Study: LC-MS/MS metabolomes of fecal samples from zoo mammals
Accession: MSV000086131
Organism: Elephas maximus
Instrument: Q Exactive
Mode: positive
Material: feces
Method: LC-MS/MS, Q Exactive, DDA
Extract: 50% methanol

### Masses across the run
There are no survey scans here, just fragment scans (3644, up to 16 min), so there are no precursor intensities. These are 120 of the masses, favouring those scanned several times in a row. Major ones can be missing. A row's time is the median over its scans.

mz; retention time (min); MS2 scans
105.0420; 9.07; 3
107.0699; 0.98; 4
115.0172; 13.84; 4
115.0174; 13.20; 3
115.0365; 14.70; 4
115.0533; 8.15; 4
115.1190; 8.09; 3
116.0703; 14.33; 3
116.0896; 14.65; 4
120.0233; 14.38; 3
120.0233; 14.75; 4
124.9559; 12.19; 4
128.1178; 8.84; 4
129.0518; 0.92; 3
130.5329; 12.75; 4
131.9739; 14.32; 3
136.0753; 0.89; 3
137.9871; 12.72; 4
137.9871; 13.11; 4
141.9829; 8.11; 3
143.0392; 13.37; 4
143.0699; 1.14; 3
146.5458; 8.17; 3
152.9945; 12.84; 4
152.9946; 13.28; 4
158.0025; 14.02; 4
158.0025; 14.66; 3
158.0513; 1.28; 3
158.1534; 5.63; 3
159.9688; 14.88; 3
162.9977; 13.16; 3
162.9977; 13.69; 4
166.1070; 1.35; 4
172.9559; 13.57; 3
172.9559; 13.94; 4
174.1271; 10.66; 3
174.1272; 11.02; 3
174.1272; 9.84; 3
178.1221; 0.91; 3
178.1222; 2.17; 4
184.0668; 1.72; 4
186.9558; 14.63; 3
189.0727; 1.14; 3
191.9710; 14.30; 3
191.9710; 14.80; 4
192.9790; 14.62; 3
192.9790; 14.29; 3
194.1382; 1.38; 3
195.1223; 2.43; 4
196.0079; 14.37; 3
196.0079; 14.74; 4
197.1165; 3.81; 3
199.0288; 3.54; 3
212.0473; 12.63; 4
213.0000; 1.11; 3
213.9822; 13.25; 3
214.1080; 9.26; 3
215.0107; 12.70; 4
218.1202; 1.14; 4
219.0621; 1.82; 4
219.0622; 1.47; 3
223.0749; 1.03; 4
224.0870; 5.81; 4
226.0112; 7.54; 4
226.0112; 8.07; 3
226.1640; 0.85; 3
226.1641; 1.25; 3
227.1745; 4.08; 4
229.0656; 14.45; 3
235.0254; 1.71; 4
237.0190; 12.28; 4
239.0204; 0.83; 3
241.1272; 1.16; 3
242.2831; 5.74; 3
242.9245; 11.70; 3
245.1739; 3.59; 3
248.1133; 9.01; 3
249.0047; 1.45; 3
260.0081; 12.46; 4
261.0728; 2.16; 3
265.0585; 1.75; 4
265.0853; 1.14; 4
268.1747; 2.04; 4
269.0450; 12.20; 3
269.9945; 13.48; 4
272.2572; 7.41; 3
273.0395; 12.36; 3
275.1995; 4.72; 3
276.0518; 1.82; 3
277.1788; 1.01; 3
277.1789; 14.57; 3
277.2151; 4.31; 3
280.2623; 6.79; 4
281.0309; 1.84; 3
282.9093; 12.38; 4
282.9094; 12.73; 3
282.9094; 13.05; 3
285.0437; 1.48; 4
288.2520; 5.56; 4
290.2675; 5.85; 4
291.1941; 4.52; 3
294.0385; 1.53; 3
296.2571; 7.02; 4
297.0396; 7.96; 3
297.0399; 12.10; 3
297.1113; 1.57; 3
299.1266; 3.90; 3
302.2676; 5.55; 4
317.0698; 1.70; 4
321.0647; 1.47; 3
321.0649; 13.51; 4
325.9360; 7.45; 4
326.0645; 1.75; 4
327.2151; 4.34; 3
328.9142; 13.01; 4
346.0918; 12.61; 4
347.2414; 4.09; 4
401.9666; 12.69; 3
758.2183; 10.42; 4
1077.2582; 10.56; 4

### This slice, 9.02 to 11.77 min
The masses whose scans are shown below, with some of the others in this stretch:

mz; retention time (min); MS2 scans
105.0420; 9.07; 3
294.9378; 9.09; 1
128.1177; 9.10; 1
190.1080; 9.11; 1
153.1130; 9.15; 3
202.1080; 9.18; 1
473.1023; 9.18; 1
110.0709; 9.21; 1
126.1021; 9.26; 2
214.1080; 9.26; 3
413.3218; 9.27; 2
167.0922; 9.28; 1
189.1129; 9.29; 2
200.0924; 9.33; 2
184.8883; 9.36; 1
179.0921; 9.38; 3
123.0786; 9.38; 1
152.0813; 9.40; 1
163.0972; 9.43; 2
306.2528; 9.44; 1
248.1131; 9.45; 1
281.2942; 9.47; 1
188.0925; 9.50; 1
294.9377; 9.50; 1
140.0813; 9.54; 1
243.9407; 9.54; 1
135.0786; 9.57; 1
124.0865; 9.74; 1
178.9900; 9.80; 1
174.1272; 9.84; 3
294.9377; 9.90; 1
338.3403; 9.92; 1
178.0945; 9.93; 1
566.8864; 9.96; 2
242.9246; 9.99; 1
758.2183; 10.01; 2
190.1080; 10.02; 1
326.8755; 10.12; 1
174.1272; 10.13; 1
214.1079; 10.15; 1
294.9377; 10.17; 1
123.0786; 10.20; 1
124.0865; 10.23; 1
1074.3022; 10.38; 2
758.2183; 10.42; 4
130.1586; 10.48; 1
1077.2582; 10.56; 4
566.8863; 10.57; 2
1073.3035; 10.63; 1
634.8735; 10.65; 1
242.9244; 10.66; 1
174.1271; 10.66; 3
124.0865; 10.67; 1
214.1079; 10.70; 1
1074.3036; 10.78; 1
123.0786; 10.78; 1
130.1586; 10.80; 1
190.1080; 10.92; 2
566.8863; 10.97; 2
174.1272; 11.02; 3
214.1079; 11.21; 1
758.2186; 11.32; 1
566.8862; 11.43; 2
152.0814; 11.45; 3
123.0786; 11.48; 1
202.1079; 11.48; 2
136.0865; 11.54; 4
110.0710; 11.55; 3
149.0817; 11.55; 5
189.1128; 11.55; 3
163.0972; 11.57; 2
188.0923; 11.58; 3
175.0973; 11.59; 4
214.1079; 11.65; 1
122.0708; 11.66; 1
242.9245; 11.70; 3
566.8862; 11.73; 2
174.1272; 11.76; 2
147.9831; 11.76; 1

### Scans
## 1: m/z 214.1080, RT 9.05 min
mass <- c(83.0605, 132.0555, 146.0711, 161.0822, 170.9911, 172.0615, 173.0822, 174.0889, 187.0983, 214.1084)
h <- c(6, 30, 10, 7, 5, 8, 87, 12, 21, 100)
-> Composition C11H12N5+; not identified further. (p = 1.00).
Assigned peaks:
  83.0605 C4H7N2+ (loss of C7H5N3)
  132.0555 C7H6N3+ (loss of C4H6N2)
  146.0711 C8H8N3+ (loss of C3H4N2)
  161.0822 C8H9N4+ (loss of C3H3N)
  172.0615 C8H6N5+ (loss of C3H6)
  173.0822 C9H9N4+ (loss of C2H3N)
  174.0889 C9H10N4+•
  187.0983 C10H11N4+ (loss of HCN)
  214.1084 precursor

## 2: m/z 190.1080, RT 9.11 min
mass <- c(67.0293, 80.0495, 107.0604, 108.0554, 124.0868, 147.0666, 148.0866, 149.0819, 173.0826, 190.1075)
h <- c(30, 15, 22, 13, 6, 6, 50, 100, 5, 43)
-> Composition C9H12N5+; not identified further. (p = 1.00).
Assigned peaks:
  67.0293 C3H3N2+ (loss of C6H9N3)
  80.0495 C5H6N+ (loss of C4H6N4)
  107.0604 C6H7N2+ (loss of C3H5N3)
  108.0554 C5H6N3+ (loss of C4H6N2)
  124.0868 C6H10N3+ (loss of C3H2N2)
  147.0666 C7H7N4+ (loss of C2H5N)
  148.0866 C8H10N3+ (loss of CH2N2)
  149.0819 C7H9N4+ (loss of C2H3N)
  173.0826 C9H9N4+ (loss of NH3)
  190.1075 precursor

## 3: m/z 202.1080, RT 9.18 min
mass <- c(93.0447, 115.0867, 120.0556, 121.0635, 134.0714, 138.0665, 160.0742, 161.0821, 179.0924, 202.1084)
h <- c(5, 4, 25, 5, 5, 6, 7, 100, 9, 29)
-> Composition C10H12N5+; not identified further. (p = 0.99).
Assigned peaks:
  93.0447 C5H5N2+ (loss of C5H7N3)
  120.0556 C6H6N3+ (loss of C4H6N2)
  134.0714 C7H8N3+ (loss of C3H4N2)
  161.0821 C8H9N4+ (loss of C2H3N)
  202.1084 precursor

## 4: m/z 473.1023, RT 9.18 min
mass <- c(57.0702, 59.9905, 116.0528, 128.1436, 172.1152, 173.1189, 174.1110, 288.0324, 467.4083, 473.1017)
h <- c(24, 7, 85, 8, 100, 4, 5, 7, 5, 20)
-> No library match. Formula: undetermined. Fragments with one fitting formula: 128.1436 C8H18N+, 57.0702 C4H9+.

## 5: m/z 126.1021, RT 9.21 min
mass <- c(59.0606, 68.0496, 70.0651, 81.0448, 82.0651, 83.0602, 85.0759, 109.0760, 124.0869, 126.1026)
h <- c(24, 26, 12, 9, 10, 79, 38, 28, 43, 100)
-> Composition C6H12N3+; not identified further. (p = 1.00).
Assigned peaks:
  59.0606 C2H7N2+ (loss of C4H5N)
  68.0496 C4H6N+ (loss of C2H6N2)
  70.0651 C4H8N+ (loss of C2H4N2)
  81.0448 C4H5N2+ (loss of C2H7N)
  82.0651 C5H8N+ (loss of CH4N2)
  83.0602 C4H7N2+ (loss of C2H5N)
  85.0759 C4H9N2+ (loss of C2H3N)
  109.0760 C6H9N2+ (loss of NH3)
  126.1026 precursor

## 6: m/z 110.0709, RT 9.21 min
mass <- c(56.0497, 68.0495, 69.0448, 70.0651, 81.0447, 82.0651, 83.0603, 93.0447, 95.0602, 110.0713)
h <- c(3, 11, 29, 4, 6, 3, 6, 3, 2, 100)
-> Composition C5H8N3+; not identified further. (p = 1.00).
Assigned peaks:
  56.0497 C3H6N+ (loss of C2H2N2)
  68.0495 C4H6N+ (loss of CH2N2)
  69.0448 C3H5N2+ (loss of C2H3N)
  70.0651 C4H8N+ (loss of CN2)
  81.0447 C4H5N2+ (loss of CH3N)
  83.0603 C4H7N2+ (loss of HCN)
  93.0447 C5H5N2+ (loss of NH3)
  110.0713 precursor

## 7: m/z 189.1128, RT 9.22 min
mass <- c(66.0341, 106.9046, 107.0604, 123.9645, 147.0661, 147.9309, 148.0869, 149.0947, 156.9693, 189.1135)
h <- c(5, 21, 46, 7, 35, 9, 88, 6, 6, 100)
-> Composition C10H13N4+; not identified further. (p = 0.91).
Assigned peaks:
  66.0341 C4H4N+ (loss of C6H9N3)
  107.0604 C6H7N2+ (loss of C4H6N2)
  147.0661 C7H7N4+ (loss of C3H6)
  148.0869 C8H10N3+ (loss of C2H3N)
  189.1135 precursor

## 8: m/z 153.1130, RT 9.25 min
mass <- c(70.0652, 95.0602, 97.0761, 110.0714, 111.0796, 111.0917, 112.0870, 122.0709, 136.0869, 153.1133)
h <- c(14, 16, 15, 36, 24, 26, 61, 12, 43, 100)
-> Composition C7H13N4+; not identified further. (p = 1.00).
Assigned peaks:
  70.0652 C4H8N+ (loss of C3H5N3)
  95.0602 C5H7N2+ (loss of C2H6N2)
  97.0761 C5H9N2+ (loss of C2H4N2)
  110.0714 C5H8N3+ (loss of C2H5N)
  111.0917 C6H11N2+ (loss of CH2N2)
  112.0870 C5H10N3+ (loss of C2H3N)
  122.0709 C6H8N3+ (loss of CH5N)
  136.0869 C7H10N3+ (loss of NH3)
  153.1133 precursor

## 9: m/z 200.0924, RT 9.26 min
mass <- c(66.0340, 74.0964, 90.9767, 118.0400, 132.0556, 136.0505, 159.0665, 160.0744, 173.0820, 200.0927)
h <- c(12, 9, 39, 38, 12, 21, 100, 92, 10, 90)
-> Composition C10H10N5+; not identified further. (p = 0.95).
Assigned peaks:
  66.0340 C4H4N+ (loss of C6H6N4)
  118.0400 C6H4N3+ (loss of C4H6N2)
  132.0556 C7H6N3+ (loss of C3H4N2)
  159.0665 C8H7N4+ (loss of C2H3N)
  160.0744 C8H8N4+•
  173.0820 C9H9N4+ (loss of HCN)
  200.0927 precursor

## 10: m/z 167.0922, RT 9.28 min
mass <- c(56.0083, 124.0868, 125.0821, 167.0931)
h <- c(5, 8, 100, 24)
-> Ion C7H11N4O+, likely [M+H]+ of C7H10N4O; structure open. (p = 0.95).
Assigned peaks:
  124.0868 C6H10N3+ (loss of HNCO)
  125.0821 C5H9N4+ (loss of C2H2O)
  167.0931 precursor
Structure candidates for C7H10N4O [M+H]+, most likely first:
  CC(=O)Nc1ncc(C)c(N)n1 (in silico) 0.12
  CC(=O)Nc1nnc(C)c(C)n1 (in silico) 0.08
  none of these 0.80

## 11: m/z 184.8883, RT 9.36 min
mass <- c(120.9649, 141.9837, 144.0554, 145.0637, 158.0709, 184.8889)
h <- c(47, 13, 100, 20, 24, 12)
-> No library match. Formula: undetermined.

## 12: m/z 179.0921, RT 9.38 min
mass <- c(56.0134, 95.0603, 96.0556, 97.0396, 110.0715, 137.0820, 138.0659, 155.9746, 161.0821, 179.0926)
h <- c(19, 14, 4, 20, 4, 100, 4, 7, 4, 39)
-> Ion formula probably C8H11N4O+. (p = 0.80).
Assigned peaks:
  56.0134 C2H2NO+ (loss of C6H9N3)
  95.0603 C5H7N2+ (loss of C3H4N2O)
  96.0556 C4H6N3+ (loss of C4H5NO)
  97.0396 C4H5N2O+ (loss of C4H6N2)
  110.0715 C5H8N3+ (loss of C3H3NO)
  137.0820 C6H9N4+ (loss of C2H2O)
  179.0926 precursor

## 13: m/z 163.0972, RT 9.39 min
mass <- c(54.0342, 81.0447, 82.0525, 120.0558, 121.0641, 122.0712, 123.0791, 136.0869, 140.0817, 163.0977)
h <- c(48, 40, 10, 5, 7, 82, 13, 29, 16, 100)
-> Composition C8H11N4+; not identified further. (p = 1.00).
Assigned peaks:
  54.0342 C3H4N+ (loss of C5H7N3)
  81.0447 C4H5N2+ (loss of C4H6N2)
  120.0558 C6H6N3+ (loss of C2H5N)
  122.0712 C6H8N3+ (loss of C2H3N)
  123.0791 C6H9N3+•
  136.0869 C7H10N3+ (loss of HCN)
  163.0977 precursor

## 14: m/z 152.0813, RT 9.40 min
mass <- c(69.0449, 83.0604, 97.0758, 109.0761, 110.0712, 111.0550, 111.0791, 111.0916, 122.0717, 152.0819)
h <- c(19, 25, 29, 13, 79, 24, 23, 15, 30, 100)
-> Composition C7H10N3O+; not identified further. (p = 0.94).
Assigned peaks:
  69.0449 C3H5N2+ (loss of C4H5NO)
  83.0604 C4H7N2+ (loss of C3H3NO)
  97.0758 C5H9N2+ (loss of C2HNO)
  109.0761 C6H9N2+ (loss of HNCO)
  110.0712 C5H8N3+ (loss of C2H2O)
  111.0550 C5H7N2O+ (loss of C2H3N)
  122.0717 C6H8N3+ (loss of CH2O)
  152.0819 precursor

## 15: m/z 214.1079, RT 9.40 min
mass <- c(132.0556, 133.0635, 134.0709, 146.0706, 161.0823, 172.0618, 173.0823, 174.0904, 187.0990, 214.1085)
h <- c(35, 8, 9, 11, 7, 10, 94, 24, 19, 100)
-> Composition C11H12N5+; not identified further. (p = 1.00).
Assigned peaks:
  132.0556 C7H6N3+ (loss of C4H6N2)
  134.0709 C7H8N3+ (loss of C4H4N2)
  146.0706 C8H8N3+ (loss of C3H4N2)
  161.0823 C8H9N4+ (loss of C3H3N)
  172.0618 C8H6N5+ (loss of C3H6)
  173.0823 C9H9N4+ (loss of C2H3N)
  174.0904 C9H10N4+•
  214.1085 precursor

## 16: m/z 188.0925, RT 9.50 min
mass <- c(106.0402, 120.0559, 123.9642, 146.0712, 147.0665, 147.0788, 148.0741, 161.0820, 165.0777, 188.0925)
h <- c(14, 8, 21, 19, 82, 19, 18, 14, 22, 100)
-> Composition C9H10N5+; not identified further. (p = 0.99).
Assigned peaks:
  106.0402 C5H4N3+ (loss of C4H6N2)
  120.0559 C6H6N3+ (loss of C3H4N2)
  146.0712 C8H8N3+ (loss of CH2N2)
  147.0665 C7H7N4+ (loss of C2H3N)
  147.0788 C8H9N3+•
  148.0741 C7H8N4+•
  161.0820 C8H9N4+ (loss of HCN)
  188.0925 precursor

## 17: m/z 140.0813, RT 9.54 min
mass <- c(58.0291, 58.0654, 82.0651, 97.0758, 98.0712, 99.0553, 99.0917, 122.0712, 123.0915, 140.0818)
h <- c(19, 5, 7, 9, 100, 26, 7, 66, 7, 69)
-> Composition C6H10N3O+; not identified further. (p = 0.99).
Assigned peaks:
  58.0291 C2H4NO+ (loss of C4H6N2)
  58.0654 C3H8N+ (loss of C3H2N2O)
  82.0651 C5H8N+ (loss of CH2N2O)
  97.0758 C5H9N2+ (loss of HNCO)
  98.0712 C4H8N3+ (loss of C2H2O)
  99.0553 C4H7N2O+ (loss of C2H3N)
  122.0712 C6H8N3+ (loss of H2O)
  140.0818 precursor

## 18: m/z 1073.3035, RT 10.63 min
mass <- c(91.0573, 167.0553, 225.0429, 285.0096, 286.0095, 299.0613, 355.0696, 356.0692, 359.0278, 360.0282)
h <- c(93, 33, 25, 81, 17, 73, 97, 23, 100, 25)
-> Likely siloxane background ion. (p = 0.95)

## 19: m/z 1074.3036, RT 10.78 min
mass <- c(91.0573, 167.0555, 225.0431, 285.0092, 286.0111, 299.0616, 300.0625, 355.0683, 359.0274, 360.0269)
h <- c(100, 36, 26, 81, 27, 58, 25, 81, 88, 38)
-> Likely siloxane background ion. (p = 0.95)

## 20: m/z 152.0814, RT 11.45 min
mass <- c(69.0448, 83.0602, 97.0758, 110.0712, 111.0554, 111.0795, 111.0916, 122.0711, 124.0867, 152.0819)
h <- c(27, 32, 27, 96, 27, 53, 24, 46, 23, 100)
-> Ion C7H10N3O+, likely [M+H]+ of C7H9N3O; structure open. (p = 0.81).
Assigned peaks:
  69.0448 C3H5N2+ (loss of C4H5NO)
  83.0602 C4H7N2+ (loss of C3H3NO)
  97.0758 C5H9N2+ (loss of C2HNO)
  110.0712 C5H8N3+ (loss of C2H2O)
  111.0554 C5H7N2O+ (loss of C2H3N)
  122.0711 C6H8N3+ (loss of CH2O)
  124.0867 C6H10N3+ (loss of CO)
  152.0819 precursor

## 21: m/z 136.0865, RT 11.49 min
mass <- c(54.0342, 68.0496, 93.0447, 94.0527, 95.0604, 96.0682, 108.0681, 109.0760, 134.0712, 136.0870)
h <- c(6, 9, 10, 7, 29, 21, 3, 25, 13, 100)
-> Composition C7H10N3+; not identified further. (p = 1.00).
Assigned peaks:
  54.0342 C3H4N+ (loss of C4H6N2)
  68.0496 C4H6N+ (loss of C3H4N2)
  93.0447 C5H5N2+ (loss of C2H5N)
  94.0527 C5H6N2+•
  95.0604 C5H7N2+ (loss of C2H3N)
  108.0681 C6H8N2+•
  109.0760 C6H9N2+ (loss of HCN)
  136.0870 precursor

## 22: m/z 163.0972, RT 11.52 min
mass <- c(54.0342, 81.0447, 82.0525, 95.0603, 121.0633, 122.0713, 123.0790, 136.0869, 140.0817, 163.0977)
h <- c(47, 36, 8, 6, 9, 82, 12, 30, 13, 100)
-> Composition C8H11N4+; not identified further. (p = 1.00).
Assigned peaks:
  54.0342 C3H4N+ (loss of C5H7N3)
  81.0447 C4H5N2+ (loss of C4H6N2)
  95.0603 C5H7N2+ (loss of C3H4N2)
  121.0633 C6H7N3+•
  122.0713 C6H8N3+ (loss of C2H3N)
  123.0790 C6H9N3+•
  136.0869 C7H10N3+ (loss of HCN)
  163.0977 precursor

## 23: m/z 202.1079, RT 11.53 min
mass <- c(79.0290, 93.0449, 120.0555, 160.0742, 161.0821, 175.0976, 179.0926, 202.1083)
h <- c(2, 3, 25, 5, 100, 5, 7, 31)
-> Composition C10H12N5+; not identified further. (p = 0.99).
Assigned peaks:
  120.0555 C6H6N3+ (loss of C4H6N2)
  161.0821 C8H9N4+ (loss of C2H3N)
  175.0976 C9H11N4+ (loss of HCN)
  202.1083 precursor

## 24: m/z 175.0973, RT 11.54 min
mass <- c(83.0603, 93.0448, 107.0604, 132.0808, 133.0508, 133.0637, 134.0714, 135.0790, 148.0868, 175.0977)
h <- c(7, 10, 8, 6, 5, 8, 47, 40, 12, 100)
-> Composition C9H11N4+; not identified further. (p = 1.00).
Assigned peaks:
  83.0603 C4H7N2+ (loss of C5H4N2)
  93.0448 C5H5N2+ (loss of C4H6N2)
  107.0604 C6H7N2+ (loss of C3H4N2)
  133.0508 C6H5N4+ (loss of C3H6)
  133.0637 C7H7N3+•
  134.0714 C7H8N3+ (loss of C2H3N)
  135.0790 C7H9N3+•
  148.0868 C8H10N3+ (loss of HCN)
  175.0977 precursor

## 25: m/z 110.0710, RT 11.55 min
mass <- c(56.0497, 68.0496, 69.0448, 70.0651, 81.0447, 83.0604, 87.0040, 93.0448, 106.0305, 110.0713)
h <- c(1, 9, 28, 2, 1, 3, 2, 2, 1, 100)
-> Composition C5H8N3+; not identified further. (p = 1.00).
Assigned peaks:
  56.0497 C3H6N+ (loss of C2H2N2)
  68.0496 C4H6N+ (loss of CH2N2)
  69.0448 C3H5N2+ (loss of C2H3N)
  70.0651 C4H8N+ (loss of CN2)
  81.0447 C4H5N2+ (loss of CH3N)
  83.0604 C4H7N2+ (loss of HCN)
  93.0448 C5H5N2+ (loss of NH3)
  110.0713 precursor

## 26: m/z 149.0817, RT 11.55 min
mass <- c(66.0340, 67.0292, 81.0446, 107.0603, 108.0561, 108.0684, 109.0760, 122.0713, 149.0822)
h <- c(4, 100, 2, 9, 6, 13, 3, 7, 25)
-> Composition C7H9N4+; not identified further. (p = 1.00).
Assigned peaks:
  67.0292 C3H3N2+ (loss of C4H6N2)
  107.0603 C6H7N2+ (loss of CH2N2)
  108.0561 C5H6N3+ (loss of C2H3N)
  108.0684 C6H8N2+•
  122.0713 C6H8N3+ (loss of HCN)
  149.0822 precursor

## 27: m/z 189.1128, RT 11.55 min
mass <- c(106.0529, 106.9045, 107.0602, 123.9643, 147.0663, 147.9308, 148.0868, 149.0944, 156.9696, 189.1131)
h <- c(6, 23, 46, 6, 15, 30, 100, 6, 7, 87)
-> Composition C10H13N4+; not identified further. (p = 0.91).
Assigned peaks:
  107.0602 C6H7N2+ (loss of C4H6N2)
  147.0663 C7H7N4+ (loss of C3H6)
  148.0868 C8H10N3+ (loss of C2H3N)
  189.1131 precursor

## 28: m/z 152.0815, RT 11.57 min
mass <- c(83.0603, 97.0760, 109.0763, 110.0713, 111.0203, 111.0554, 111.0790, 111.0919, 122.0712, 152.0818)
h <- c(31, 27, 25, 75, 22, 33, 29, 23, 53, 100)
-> Composition C7H10N3O+; not identified further. (p = 0.94).
Assigned peaks:
  83.0603 C4H7N2+ (loss of C3H3NO)
  97.0760 C5H9N2+ (loss of C2HNO)
  109.0763 C6H9N2+ (loss of HNCO)
  110.0713 C5H8N3+ (loss of C2H2O)
  111.0554 C5H7N2O+ (loss of C2H3N)
  122.0712 C6H8N3+ (loss of CH2O)
  152.0818 precursor

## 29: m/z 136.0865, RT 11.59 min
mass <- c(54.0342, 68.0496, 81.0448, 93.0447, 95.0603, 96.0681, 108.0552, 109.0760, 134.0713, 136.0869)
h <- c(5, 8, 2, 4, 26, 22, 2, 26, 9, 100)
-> Composition C7H10N3+; not identified further. (p = 1.00).
Assigned peaks:
  54.0342 C3H4N+ (loss of C4H6N2)
  68.0496 C4H6N+ (loss of C3H4N2)
  81.0448 C4H5N2+ (loss of C3H5N)
  93.0447 C5H5N2+ (loss of C2H5N)
  95.0603 C5H7N2+ (loss of C2H3N)
  108.0552 C5H6N3+ (loss of C2H4)
  109.0760 C6H9N2+ (loss of HCN)
  136.0869 precursor

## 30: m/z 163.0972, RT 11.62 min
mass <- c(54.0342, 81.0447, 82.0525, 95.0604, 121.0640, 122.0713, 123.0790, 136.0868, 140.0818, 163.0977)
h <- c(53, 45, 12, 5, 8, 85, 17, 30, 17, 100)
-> Composition C8H11N4+; not identified further. (p = 1.00).
Assigned peaks:
  54.0342 C3H4N+ (loss of C5H7N3)
  81.0447 C4H5N2+ (loss of C4H6N2)
  95.0604 C5H7N2+ (loss of C3H4N2)
  122.0713 C6H8N3+ (loss of C2H3N)
  123.0790 C6H9N3+•
  136.0868 C7H10N3+ (loss of HCN)
  163.0977 precursor

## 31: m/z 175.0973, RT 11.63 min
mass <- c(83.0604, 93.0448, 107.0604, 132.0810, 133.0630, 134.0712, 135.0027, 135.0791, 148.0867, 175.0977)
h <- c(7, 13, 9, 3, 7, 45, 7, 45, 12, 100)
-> Composition C9H11N4+; not identified further. (p = 1.00).
Assigned peaks:
  83.0604 C4H7N2+ (loss of C5H4N2)
  93.0448 C5H5N2+ (loss of C4H6N2)
  107.0604 C6H7N2+ (loss of C3H4N2)
  133.0630 C7H7N3+•
  134.0712 C7H8N3+ (loss of C2H3N)
  135.0791 C7H9N3+•
  148.0867 C8H10N3+ (loss of HCN)
  175.0977 precursor

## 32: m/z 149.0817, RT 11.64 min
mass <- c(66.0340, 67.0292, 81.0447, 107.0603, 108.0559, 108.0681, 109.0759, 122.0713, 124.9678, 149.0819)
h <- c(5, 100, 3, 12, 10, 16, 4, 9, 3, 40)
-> Composition C7H9N4+; not identified further. (p = 1.00).
Assigned peaks:
  66.0340 C4H4N+ (loss of C3H5N3)
  67.0292 C3H3N2+ (loss of C4H6N2)
  107.0603 C6H7N2+ (loss of CH2N2)
  108.0559 C5H6N3+ (loss of C2H3N)
  108.0681 C6H8N2+•
  122.0713 C6H8N3+ (loss of HCN)
  149.0819 precursor

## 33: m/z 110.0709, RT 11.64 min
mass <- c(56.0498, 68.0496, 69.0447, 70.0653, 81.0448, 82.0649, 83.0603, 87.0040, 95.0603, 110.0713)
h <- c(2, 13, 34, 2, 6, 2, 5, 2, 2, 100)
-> Composition C5H8N3+; not identified further. (p = 1.00).
Assigned peaks:
  56.0498 C3H6N+ (loss of C2H2N2)
  68.0496 C4H6N+ (loss of CH2N2)
  69.0447 C3H5N2+ (loss of C2H3N)
  70.0653 C4H8N+ (loss of CN2)
  81.0448 C4H5N2+ (loss of CH3N)
  83.0603 C4H7N2+ (loss of HCN)
  110.0713 precursor

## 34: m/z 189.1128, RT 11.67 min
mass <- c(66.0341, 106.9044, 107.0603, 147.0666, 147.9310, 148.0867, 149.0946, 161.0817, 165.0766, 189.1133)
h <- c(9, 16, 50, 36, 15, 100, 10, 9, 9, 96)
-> Composition C10H13N4+; not identified further. (p = 0.91).
Assigned peaks:
  66.0341 C4H4N+ (loss of C6H9N3)
  107.0603 C6H7N2+ (loss of C4H6N2)
  147.0666 C7H7N4+ (loss of C3H6)
  148.0867 C8H10N3+ (loss of C2H3N)
  149.0946 C8H11N3+•
  161.0817 C8H9N4+ (loss of C2H4)
  189.1133 precursor

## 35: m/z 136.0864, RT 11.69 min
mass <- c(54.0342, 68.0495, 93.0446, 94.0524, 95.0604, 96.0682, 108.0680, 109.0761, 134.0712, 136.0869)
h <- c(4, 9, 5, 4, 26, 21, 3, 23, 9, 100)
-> Composition C7H10N3+; not identified further. (p = 1.00).
Assigned peaks:
  54.0342 C3H4N+ (loss of C4H6N2)
  68.0495 C4H6N+ (loss of C3H4N2)
  93.0446 C5H5N2+ (loss of C2H5N)
  94.0524 C5H6N2+•
  95.0604 C5H7N2+ (loss of C2H3N)
  108.0680 C6H8N2+•
  109.0761 C6H9N2+ (loss of HCN)
  136.0869 precursor

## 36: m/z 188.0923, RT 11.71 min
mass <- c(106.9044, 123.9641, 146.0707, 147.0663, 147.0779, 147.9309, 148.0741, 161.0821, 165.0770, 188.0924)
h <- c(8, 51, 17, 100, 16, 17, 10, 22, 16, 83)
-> Composition C9H10N5+; not identified further. (p = 0.99).
Assigned peaks:
  146.0707 C8H8N3+ (loss of CH2N2)
  147.0663 C7H7N4+ (loss of C2H3N)
  148.0741 C7H8N4+•
  161.0821 C8H9N4+ (loss of HCN)
  188.0924 precursor

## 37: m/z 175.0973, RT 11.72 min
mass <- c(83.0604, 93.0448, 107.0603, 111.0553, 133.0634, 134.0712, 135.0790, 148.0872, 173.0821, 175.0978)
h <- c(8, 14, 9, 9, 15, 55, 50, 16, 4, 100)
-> Composition C9H11N4+; not identified further. (p = 1.00).
Assigned peaks:
  83.0604 C4H7N2+ (loss of C5H4N2)
  93.0448 C5H5N2+ (loss of C4H6N2)
  107.0603 C6H7N2+ (loss of C3H4N2)
  133.0634 C7H7N3+•
  134.0712 C7H8N3+ (loss of C2H3N)
  135.0790 C7H9N3+•
  148.0872 C8H10N3+ (loss of HCN)
  175.0978 precursor

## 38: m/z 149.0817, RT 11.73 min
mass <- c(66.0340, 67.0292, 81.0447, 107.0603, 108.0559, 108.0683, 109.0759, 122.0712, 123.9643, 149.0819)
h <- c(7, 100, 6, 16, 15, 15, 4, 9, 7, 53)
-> Composition C7H9N4+; not identified further. (p = 1.00).
Assigned peaks:
  66.0340 C4H4N+ (loss of C3H5N3)
  67.0292 C3H3N2+ (loss of C4H6N2)
  81.0447 C4H5N2+ (loss of C3H4N2)
  107.0603 C6H7N2+ (loss of CH2N2)
  108.0559 C5H6N3+ (loss of C2H3N)
  108.0683 C6H8N2+•
  122.0712 C6H8N3+ (loss of HCN)
  149.0819 precursor

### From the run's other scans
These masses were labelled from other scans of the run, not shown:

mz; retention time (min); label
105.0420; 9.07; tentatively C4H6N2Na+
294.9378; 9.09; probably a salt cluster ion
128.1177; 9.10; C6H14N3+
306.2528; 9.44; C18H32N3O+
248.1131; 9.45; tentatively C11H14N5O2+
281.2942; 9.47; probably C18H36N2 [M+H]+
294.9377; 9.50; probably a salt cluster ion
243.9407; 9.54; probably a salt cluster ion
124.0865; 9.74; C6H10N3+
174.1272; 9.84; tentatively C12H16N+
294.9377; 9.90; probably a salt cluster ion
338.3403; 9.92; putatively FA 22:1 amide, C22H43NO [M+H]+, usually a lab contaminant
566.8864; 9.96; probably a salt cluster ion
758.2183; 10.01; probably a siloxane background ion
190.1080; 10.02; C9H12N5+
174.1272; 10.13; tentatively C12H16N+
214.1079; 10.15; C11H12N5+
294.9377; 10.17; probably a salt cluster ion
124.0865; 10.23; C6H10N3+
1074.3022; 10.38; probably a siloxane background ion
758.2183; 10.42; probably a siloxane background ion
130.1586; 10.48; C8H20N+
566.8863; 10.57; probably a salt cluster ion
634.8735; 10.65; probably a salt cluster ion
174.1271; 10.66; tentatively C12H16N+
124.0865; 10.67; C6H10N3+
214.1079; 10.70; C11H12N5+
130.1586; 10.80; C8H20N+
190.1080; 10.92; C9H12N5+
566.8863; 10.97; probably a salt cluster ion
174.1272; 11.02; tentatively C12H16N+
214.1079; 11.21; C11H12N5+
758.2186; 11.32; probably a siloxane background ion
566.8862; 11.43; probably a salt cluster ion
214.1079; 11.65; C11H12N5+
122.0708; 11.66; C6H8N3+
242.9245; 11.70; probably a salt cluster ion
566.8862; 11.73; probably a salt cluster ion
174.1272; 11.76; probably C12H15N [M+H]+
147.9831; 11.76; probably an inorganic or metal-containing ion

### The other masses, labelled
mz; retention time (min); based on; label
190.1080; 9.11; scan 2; C9H12N5+
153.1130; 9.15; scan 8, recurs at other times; C7H13N4+ (perhaps background, or a peak's tail)
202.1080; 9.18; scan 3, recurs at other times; C10H12N5+ (perhaps background, or a peak's tail)
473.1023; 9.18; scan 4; unlabelled
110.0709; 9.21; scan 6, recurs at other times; C5H8N3+ (perhaps background, or a peak's tail)
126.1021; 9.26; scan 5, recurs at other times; C6H12N3+ (perhaps background, or a peak's tail)
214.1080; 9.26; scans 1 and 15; C11H12N5+
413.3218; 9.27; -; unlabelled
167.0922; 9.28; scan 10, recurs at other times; probably C7H10N4O [M+H]+ (perhaps background, or a peak's tail)
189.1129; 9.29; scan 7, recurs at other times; C10H13N4+ (perhaps background, or a peak's tail)
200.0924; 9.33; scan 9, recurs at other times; C10H10N5+ (perhaps background, or a peak's tail)
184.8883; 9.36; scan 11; unlabelled
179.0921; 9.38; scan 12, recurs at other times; tentatively C8H11N4O+ (perhaps background, or a peak's tail)
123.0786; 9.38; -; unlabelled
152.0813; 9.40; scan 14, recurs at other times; C7H10N3O+ (perhaps background, or a peak's tail)
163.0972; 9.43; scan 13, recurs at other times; C8H11N4+ (perhaps background, or a peak's tail)
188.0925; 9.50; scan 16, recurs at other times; C9H10N5+ (perhaps background, or a peak's tail)
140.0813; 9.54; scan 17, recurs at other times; C6H10N3O+ (perhaps background, or a peak's tail)
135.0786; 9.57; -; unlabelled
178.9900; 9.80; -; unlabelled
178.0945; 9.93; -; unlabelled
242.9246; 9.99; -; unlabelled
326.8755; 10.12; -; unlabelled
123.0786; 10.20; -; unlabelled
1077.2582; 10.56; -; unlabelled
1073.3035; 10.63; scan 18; probably a siloxane background ion
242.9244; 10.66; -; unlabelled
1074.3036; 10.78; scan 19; probably a siloxane background ion
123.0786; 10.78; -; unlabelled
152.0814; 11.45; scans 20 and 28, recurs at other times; probably C7H9N3O [M+H]+ (perhaps background, or a peak's tail)
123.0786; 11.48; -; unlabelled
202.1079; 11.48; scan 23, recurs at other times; C10H12N5+ (perhaps background, or a peak's tail)
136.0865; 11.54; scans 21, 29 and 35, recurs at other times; C7H10N3+ (perhaps background, or a peak's tail)
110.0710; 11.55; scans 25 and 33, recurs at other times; C5H8N3+ (perhaps background, or a peak's tail)
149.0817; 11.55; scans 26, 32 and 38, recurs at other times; C7H9N4+ (perhaps background, or a peak's tail)
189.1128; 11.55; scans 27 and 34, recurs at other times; C10H13N4+ (perhaps background, or a peak's tail)
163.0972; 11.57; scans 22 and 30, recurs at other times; C8H11N4+ (perhaps background, or a peak's tail)
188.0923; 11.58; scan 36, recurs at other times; C9H10N5+ (perhaps background, or a peak's tail)
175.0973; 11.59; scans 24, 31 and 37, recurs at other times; C9H11N4+ (perhaps background, or a peak's tail)